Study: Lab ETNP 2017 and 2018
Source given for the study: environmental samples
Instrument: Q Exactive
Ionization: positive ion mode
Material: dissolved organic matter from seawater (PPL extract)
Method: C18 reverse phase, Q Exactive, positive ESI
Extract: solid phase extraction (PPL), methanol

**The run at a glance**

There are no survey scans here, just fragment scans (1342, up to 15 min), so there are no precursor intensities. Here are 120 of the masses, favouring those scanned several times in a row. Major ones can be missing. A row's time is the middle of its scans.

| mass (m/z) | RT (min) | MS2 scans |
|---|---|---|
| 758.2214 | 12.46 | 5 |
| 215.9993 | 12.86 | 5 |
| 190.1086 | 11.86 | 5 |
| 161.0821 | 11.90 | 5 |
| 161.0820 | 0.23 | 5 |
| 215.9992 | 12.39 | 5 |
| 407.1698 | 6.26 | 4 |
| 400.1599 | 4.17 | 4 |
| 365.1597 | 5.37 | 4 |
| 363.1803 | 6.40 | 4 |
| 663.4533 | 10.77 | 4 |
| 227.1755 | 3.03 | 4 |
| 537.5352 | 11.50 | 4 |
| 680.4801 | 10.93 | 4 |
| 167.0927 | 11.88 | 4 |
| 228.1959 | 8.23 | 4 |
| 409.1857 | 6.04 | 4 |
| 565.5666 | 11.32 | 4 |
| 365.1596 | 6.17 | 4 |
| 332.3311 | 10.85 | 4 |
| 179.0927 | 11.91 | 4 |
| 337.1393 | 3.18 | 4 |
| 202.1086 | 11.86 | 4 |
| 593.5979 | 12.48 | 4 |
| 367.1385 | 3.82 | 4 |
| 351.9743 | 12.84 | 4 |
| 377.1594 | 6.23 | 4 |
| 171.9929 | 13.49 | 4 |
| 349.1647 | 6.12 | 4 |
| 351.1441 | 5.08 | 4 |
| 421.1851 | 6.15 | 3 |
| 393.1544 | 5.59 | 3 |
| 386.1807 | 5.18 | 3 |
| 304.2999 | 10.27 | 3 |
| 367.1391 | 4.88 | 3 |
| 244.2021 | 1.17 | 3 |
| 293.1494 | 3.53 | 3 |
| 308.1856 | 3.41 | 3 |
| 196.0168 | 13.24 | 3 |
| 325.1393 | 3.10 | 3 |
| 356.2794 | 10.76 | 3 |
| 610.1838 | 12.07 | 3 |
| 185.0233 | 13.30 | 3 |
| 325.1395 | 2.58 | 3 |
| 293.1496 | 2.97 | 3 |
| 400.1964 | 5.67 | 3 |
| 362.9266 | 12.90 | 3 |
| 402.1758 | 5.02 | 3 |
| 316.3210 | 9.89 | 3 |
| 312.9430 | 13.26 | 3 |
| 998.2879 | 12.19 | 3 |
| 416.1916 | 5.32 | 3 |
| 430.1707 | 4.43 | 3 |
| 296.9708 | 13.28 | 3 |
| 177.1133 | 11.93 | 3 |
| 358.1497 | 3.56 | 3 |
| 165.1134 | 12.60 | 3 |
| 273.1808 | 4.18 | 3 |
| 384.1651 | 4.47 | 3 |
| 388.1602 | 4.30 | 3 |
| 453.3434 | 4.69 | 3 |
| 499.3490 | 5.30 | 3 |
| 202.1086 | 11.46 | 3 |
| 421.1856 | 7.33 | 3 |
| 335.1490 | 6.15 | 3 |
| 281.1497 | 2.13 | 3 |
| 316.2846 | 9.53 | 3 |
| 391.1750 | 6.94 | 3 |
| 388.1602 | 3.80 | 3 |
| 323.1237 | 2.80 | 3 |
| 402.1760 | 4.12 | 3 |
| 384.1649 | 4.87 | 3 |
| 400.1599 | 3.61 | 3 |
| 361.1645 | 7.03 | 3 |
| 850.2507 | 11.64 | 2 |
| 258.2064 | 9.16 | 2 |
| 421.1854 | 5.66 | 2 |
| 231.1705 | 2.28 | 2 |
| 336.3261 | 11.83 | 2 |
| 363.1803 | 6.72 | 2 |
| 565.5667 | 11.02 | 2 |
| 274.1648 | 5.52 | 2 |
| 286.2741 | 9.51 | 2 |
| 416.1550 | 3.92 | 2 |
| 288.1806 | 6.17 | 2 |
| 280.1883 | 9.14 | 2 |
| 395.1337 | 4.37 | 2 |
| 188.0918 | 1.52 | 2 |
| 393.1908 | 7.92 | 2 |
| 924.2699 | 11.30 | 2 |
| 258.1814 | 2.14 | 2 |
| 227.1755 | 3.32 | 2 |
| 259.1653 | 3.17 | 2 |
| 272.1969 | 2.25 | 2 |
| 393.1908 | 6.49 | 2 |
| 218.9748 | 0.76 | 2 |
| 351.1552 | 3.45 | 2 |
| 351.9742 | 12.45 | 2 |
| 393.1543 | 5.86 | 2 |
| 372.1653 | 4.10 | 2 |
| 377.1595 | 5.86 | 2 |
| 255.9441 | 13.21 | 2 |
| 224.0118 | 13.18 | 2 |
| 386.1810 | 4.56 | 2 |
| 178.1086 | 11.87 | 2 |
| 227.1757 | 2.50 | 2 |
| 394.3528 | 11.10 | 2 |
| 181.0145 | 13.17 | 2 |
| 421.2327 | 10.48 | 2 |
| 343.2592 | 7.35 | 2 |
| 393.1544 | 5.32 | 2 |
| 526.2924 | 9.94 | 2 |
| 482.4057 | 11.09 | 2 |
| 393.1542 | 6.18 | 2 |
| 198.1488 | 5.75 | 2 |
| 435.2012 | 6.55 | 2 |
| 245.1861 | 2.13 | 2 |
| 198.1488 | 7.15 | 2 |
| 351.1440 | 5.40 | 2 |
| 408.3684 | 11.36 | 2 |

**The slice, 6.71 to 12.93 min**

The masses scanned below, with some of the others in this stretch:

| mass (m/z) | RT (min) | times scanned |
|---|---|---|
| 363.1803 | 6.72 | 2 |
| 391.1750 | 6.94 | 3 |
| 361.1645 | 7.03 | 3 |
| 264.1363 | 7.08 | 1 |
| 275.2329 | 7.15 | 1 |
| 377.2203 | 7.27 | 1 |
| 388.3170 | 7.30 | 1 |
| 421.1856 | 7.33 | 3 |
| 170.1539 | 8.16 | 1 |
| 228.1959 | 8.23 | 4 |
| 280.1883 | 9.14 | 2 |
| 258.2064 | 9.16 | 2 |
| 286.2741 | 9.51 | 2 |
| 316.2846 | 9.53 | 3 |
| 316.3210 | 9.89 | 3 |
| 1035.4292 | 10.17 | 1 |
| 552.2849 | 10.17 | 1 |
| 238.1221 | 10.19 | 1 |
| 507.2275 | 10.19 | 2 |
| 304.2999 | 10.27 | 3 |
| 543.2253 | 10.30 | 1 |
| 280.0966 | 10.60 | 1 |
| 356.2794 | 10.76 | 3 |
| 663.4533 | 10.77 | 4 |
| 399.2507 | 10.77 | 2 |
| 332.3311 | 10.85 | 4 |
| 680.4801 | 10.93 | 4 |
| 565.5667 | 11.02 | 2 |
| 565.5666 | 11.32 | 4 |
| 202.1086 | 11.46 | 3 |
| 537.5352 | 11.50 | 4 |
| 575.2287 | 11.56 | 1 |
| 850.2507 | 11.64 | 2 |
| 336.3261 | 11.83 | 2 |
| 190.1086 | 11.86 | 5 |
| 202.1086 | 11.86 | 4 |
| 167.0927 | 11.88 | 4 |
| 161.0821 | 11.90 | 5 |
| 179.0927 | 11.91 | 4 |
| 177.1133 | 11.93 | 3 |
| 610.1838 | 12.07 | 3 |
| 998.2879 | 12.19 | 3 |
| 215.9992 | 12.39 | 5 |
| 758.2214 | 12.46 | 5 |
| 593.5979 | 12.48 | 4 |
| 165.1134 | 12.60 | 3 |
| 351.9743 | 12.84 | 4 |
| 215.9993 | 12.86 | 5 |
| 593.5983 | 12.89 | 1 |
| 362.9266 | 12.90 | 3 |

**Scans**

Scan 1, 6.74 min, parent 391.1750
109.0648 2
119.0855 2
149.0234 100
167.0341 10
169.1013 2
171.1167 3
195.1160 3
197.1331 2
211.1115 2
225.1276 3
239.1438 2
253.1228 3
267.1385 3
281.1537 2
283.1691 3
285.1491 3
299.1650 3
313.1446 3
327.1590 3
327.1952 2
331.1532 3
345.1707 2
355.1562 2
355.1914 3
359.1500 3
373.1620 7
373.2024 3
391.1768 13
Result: Ion C21H27O7+, likely [M+H]+ of C21H26O7; structure open. Confidence 0.74.
Possible structures for C21H26O7 [M+H]+ (probability): Salvinorin B, COC(=O)C1CC(O)C(=O)C2C1(C)CCC1C(=O)OC(c3ccoc3)CC12C (0.24); C=C1CC23CC1(O)CCC2C12C=COC(O1)C(C)(C(=O)OC)C2C3C(=O)OC (0.10); CCOC(=O)C1CC(O)CC2C1C1CC3(OC(c4ccoc4)CC23C)C(=O)O1 (0.06); something else (0.60)
Assigned peaks: 391.1768: C21H27O7+ precursor; 167.0341: C8H7O4+; 149.0234: C8H5O3+

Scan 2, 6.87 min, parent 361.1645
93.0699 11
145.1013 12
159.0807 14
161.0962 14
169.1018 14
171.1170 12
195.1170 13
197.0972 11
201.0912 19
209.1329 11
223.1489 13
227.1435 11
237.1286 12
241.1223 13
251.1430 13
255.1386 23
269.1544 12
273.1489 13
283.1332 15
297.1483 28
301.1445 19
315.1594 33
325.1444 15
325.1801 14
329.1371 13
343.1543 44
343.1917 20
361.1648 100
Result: Ion C20H25O6+, likely [M+H]+ of C20H24O6; structure open. Confidence 0.84.
Assigned peaks: 361.1648: C20H25O6+ precursor; 343.1543: C20H23O5+ (H2O lost); 325.1444: C20H21O4+ (2 H2O lost); 315.1594: C19H23O4+ (CH2O2 lost); 301.1445: C18H21O4+ (C2H4O2 lost); 297.1483: C19H21O3+ (CH2O2 + H2O lost); 283.1332: C18H19O3+ (C2H6O3 lost); 273.1489: C17H21O3+ (C3H4O3 lost); 269.1544: C18H21O2+ (C2H4O4 lost); 255.1386: C17H19O2+; 251.1430: C18H19O+; 241.1223: C16H17O2+; 227.1435: C16H19O+; 223.1489: C17H19+; 209.1329: C16H17+; 201.0912: C13H13O2+; 197.0972: C14H13O+; 195.1170: C15H15+; 171.1170: C13H15+; 169.1018: C13H13+; 161.0962: C11H13O+; 159.0807: C11H11O+; 145.1013: C11H13+; 93.0699: C7H9+

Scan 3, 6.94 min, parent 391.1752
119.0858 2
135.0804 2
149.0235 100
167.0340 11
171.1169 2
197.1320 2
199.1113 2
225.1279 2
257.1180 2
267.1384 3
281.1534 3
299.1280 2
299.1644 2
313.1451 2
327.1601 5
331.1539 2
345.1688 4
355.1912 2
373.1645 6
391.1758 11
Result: Composition C21H27O7+; not identified further. Confidence 1.00.
Assigned peaks: 391.1758: C21H27O7+ precursor; 373.1645: C21H25O6+ (H2O lost); 345.1688: C20H25O5+ (CH2O2 lost); 327.1601: C20H23O4+ (CH2O2 + H2O lost); 167.0340: C8H7O4+; 149.0235: C8H5O3+

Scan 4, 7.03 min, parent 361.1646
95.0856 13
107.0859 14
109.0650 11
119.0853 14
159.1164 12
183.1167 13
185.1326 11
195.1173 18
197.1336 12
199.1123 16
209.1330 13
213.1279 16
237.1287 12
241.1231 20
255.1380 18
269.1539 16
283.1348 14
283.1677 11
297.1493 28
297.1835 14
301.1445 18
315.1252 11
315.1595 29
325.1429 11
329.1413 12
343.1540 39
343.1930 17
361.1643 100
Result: Composition C20H25O6+; not identified further. Confidence 1.00.
Assigned peaks: 361.1643: C20H25O6+ precursor; 343.1540: C20H23O5+ (H2O lost); 325.1429: C20H21O4+ (2 H2O lost); 315.1595: C19H23O4+ (CH2O2 lost); 301.1445: C18H21O4+ (C2H4O2 lost); 297.1493: C19H21O3+ (CH2O2 + H2O lost); 269.1539: C18H21O2+ (C2H4O4 lost); 255.1380: C17H19O2+; 241.1231: C16H17O2+; 213.1279: C15H17O+; 209.1330: C16H17+; 199.1123: C14H15O+; 195.1173: C15H15+; 185.1326: C14H17+; 183.1167: C14H15+; 159.1164: C12H15+; 119.0853: C9H11+; 109.0650: C7H9O+; 107.0859: C8H11+; 95.0856: C7H11+

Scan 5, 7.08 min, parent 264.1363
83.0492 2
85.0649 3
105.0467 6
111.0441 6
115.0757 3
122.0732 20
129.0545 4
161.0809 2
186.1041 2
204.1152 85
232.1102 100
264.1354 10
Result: Best ion formula, uncertain: C12H23ClNO3+. Confidence 0.60.
Assigned peaks: 264.1354: C12H23ClNO3+ precursor; 232.1102: C11H19ClNO2+ (CH4O lost); 204.1152: C10H19ClNO+ (C2H4O2 lost); 129.0545: C6H9O3+; 122.0732: C5H13ClN+; 111.0441: C6H7O2+; 105.0467: C5H10Cl+

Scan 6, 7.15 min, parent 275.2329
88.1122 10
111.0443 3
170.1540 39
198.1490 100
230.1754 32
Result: Best ion formula, uncertain: C14H31N2O3+. Confidence 0.82.
Possible structures for C14H27NO3 [M+NH4]+ (probability): 7-(heptylamino)-7-oxoheptanoic acid, CCCCCCCNC(=O)CCCCCC(=O)O (0.42); 8-(hexylamino)-8-oxooctanoic acid, CCCCCCNC(=O)CCCCCCC(=O)O (0.07); something else (0.51)
Assigned peaks: 230.1754: C12H24NO3+ (C2H7N lost); 198.1490: C11H20NO2+; 170.1540: C10H20NO+; 88.1122: C5H14N+

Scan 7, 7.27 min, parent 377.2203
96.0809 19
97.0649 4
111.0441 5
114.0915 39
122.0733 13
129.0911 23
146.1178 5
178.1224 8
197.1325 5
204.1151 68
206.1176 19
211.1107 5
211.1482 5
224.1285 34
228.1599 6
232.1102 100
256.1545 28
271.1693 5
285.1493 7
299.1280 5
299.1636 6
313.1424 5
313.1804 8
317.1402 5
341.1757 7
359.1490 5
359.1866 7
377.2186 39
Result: Likely calcium adduct ion: CaC15H35N3O5+. Confidence 0.56.

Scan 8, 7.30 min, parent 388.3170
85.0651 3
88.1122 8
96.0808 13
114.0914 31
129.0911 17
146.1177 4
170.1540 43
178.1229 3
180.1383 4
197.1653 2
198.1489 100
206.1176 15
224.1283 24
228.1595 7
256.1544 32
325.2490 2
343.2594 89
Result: Best ion formula, uncertain: C20H42N3O4+. Confidence 0.55.
Assigned peaks: 343.2594: C18H35N2O4+ (C2H7N lost); 228.1595: C12H22NO3+; 206.1176: C12H16NO2+; 198.1489: C11H20NO2+; 170.1540: C10H20NO+; 129.0911: C7H13O2+; 114.0914: C6H12NO+; 96.0808: C6H10N+; 88.1122: C5H14N+

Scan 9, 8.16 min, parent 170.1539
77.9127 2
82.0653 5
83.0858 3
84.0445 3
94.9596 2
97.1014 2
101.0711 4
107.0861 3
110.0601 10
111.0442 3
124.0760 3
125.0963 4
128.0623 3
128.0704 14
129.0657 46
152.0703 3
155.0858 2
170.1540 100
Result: Best ion formula, uncertain: C10H20NO+.

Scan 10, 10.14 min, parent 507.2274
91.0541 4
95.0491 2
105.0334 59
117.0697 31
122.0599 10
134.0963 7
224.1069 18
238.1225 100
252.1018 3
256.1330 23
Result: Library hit: Asperphenamate; C32H30N2O4; [M+H]+; O=C(NC(Cc1ccccc1)C(=O)OCC(Cc1ccccc1)NC(=O)c1ccccc1)c1ccccc1. Stereochemistry is not determined.
Assigned peaks: 256.1330: C16H18NO2+; 252.1018: C16H14NO2+; 238.1225: C16H16NO+ from *CC(Cc1ccccc1)NC(=O)c1ccccc1; 224.1069: C15H14NO+ from *C(Cc1ccccc1)NC(=O)c1ccccc1; 134.0963: C9H12N+; 122.0599: C7H8NO+ from *NC(=O)c1ccccc1; 117.0697: C9H9+; 105.0334: C7H5O+ benzoyl; 95.0491: C6H7O+; 91.0541: C7H7+ benzyl/tropylium

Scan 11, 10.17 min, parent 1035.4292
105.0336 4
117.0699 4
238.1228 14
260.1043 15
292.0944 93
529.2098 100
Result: Appears at about the same time as scan 10, and the two masses fit one molecule, C32H30N2O4, as [M+H]+ there and [2M+Na]+ here. So this ion is probably C64H60N4NaO8+.
Assigned peaks: 292.0944: C16H15NNaO3+; 260.1043: C16H15NNaO+; 238.1228: C16H16NO+; 105.0336: C7H5O+

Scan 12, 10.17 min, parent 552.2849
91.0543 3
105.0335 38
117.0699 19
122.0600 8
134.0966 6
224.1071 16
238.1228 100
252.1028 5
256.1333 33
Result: Ion C34H38N3O4+, likely [M+NH4]+ of C34H34N2O4; structure open. Confidence 0.85.
Possible structures for C34H34N2O4 [M+NH4]+ (probability): O=C(NC(COC(=O)C(CCCc1ccccc1)NC(=O)c1ccccc1)Cc1ccccc1)c1ccccc1 (in silico) (0.14); something else (0.86)
Assigned peaks: 256.1333: C16H18NO2+; 252.1028: C16H14NO2+; 238.1228: C16H16NO+; 224.1071: C15H14NO+; 134.0966: C9H12N+; 122.0600: C7H8NO+; 117.0699: C9H9+; 105.0335: C7H5O+

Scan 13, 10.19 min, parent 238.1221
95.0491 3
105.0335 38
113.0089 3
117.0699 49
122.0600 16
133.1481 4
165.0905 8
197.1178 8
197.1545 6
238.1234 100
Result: [M+H]+ of C16H15NO; best candidate, uncertain: N-(2,3-dihydro-1H-inden-2-yl)benzamide, O=C(NC1Cc2ccccc2C1)c1ccccc1. Confidence 0.65.
Possible structures for C16H15NO [M+H]+ (probability): N-(2,3-dihydro-1H-inden-2-yl)benzamide, O=C(NC1Cc2ccccc2C1)c1ccccc1 (0.65); something else (0.35)
Assigned peaks: 238.1234: C16H16NO+ precursor; 122.0600: C7H8NO+; 117.0699: C9H9+; 105.0335: C7H5O+; 95.0491: C6H7O+

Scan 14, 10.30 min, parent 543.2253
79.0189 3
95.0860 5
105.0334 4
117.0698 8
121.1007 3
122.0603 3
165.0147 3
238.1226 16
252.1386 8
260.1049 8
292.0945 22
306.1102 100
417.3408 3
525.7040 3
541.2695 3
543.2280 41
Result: Ion C33H32N2NaO4+, likely [M+Na]+ of C33H32N2O4; structure open. Confidence 0.85.
Possible structures for C33H32N2O4 [M+Na]+ (probability): O=C(Cc1ccccc1)NC(Cc1ccccc1)C(=O)OCC(Cc1ccccc1)NC(=O)c1ccccc1 (0.46); something else (0.54)
Assigned peaks: 543.2280: C33H32N2NaO4+ precursor; 306.1102: C17H17NNaO3+; 292.0945: C16H15NNaO3+; 260.1049: C16H15NNaO+; 252.1386: C17H18NO+; 238.1226: C16H16NO+; 117.0698: C9H9+; 105.0334: C7H5O+; 95.0860: C7H11+

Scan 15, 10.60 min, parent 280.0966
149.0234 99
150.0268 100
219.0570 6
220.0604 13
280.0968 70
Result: Best ion formula, uncertain: C17H14NO3+.

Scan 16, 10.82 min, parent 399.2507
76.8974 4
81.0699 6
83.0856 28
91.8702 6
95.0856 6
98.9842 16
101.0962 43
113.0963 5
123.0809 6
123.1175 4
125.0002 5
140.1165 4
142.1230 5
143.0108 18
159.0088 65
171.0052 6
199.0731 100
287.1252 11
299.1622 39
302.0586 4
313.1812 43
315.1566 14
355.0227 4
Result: [M+H]+ of C18H39O7P; a weak lead is Tri(butoxyethyl)phosphate, CCCCOCCOP(=O)(OCCOCCCC)OCCOCCCC or something close to it. Confidence 0.59.
Possible structures for C18H39O7P [M+H]+ (probability): Tri(butoxyethyl)phosphate, CCCCOCCOP(=O)(OCCOCCCC)OCCOCCCC (0.43); tris[2-(2-methylpropoxy)ethyl] phosphate, CC(C)COCCOP(=O)(OCCOCC(C)C)OCCOCC(C)C (0.03); something else (0.54)
Assigned peaks: 315.1566: C12H28O7P+ (C6H12 lost); 299.1622: C12H28O6P+; 287.1252: C10H24O7P+; 199.0731: C6H16O5P+; 171.0052: C3H8O6P+; 143.0108: C2H8O5P+; 125.0002: C2H6O4P+; 123.1175: C9H15+; 123.0809: C8H11O+; 113.0963: C7H13O+; 101.0962: C6H13O+; 98.9842: H4O4P+; 95.0856: C7H11+; 83.0856: C6H11+; 81.0699: C6H9+

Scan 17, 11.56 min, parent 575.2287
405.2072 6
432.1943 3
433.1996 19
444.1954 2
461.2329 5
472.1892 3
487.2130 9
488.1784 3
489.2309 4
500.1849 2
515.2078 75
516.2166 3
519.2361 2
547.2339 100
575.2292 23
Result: Precursor loses CO to 547.2339, C2H4O2 to 515.2078. Ranked ion formulas (unconfirmed): C34H31N4O5+, score 0.12. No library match.

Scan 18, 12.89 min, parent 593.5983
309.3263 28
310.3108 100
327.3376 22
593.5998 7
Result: Likely CCCCCCCCCCCCCCCCCC(=O)NCCNC(=O)CCCCCCCCCCCCCCCCC or a close isomer (C38H76N2O2, [M+H]+). Confidence 0.75.
Assigned peaks: 593.5998: C38H77N2O2+ precursor; 327.3376: C20H43N2O+; 310.3108: C20H40NO+; 309.3263: C20H41N2+

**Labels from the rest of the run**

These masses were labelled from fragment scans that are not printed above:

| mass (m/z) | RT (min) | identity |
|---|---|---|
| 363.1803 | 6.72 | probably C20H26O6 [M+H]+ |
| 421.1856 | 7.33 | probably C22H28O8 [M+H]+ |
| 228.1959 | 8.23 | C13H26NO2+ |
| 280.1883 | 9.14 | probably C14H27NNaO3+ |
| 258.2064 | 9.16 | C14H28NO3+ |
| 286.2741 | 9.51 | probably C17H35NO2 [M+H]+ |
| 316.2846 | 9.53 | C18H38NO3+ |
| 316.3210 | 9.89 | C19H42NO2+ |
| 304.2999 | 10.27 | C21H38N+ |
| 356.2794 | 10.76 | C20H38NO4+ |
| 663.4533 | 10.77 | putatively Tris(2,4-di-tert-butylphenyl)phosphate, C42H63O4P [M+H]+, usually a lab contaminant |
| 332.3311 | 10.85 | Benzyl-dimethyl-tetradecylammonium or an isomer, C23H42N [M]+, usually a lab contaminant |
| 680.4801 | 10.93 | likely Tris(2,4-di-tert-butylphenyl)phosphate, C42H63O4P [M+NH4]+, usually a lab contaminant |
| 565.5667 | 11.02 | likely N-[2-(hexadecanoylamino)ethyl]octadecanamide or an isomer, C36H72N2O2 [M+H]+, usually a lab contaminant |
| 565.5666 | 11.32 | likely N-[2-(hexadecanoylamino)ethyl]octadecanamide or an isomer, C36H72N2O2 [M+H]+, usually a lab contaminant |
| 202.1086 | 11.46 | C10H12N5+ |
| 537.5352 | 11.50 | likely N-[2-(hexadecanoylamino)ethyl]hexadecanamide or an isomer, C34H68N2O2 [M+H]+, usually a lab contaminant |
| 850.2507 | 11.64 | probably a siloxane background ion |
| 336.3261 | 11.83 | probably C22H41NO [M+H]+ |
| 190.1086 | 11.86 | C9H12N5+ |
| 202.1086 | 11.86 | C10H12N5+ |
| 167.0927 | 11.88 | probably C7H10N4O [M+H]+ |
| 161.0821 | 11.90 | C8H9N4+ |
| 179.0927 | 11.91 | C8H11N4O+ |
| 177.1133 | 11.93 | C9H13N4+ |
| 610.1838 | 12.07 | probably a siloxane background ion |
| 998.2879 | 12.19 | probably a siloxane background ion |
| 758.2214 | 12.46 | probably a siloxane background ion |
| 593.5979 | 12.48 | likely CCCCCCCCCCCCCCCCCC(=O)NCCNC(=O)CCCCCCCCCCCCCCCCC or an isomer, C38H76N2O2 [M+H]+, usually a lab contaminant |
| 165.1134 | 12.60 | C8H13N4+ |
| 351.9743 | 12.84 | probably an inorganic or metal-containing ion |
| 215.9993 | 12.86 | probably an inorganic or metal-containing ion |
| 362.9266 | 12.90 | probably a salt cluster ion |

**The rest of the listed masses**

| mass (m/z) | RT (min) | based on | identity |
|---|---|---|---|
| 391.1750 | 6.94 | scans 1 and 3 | probably C21H26O7 [M+H]+ |
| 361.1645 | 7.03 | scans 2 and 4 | probably C20H24O6 [M+H]+ |
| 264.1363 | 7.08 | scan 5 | tentatively C12H23ClNO3+ |
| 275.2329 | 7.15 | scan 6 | tentatively C14H31N2O3+ |
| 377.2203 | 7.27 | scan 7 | probably a calcium adduct ion |
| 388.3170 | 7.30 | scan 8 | tentatively C20H42N3O4+ |
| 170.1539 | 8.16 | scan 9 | tentatively C10H20NO+ |
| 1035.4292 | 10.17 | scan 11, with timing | probably [2M+Na]+ of the molecule that gives 507.2275 (putatively Asperphenamate) |
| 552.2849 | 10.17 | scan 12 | probably C34H34N2O4 [M+NH4]+ |
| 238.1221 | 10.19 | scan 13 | tentatively N-(2,3-dihydro-1H-inden-2-yl)benzamide, C16H15NO [M+H]+ |
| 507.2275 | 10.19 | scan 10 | putatively Asperphenamate, C32H30N2O4 [M+H]+ |
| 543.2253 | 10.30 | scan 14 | probably C33H32N2O4 [M+Na]+ |
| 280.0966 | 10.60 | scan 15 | tentatively C17H14NO3+ |
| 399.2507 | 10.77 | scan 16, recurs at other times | tentatively Tri(butoxyethyl)phosphate or an isomer, C18H39O7P [M+H]+, usually a lab contaminant (perhaps background, or a peak's tail) |
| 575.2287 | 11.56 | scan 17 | not assigned |
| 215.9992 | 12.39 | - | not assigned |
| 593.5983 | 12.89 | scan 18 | likely CCCCCCCCCCCCCCCCCC(=O)NCCNC(=O)CCCCCCCCCCCCCCCCC or an isomer, C38H76N2O2 [M+H]+, usually a lab contaminant |

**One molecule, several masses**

- At 10.19 min, 2 masses probably come from one molecule, putatively Asperphenamate (C32H30N2O4): 507.2275 [M+H]+ and 1035.4292 [2M+Na]+.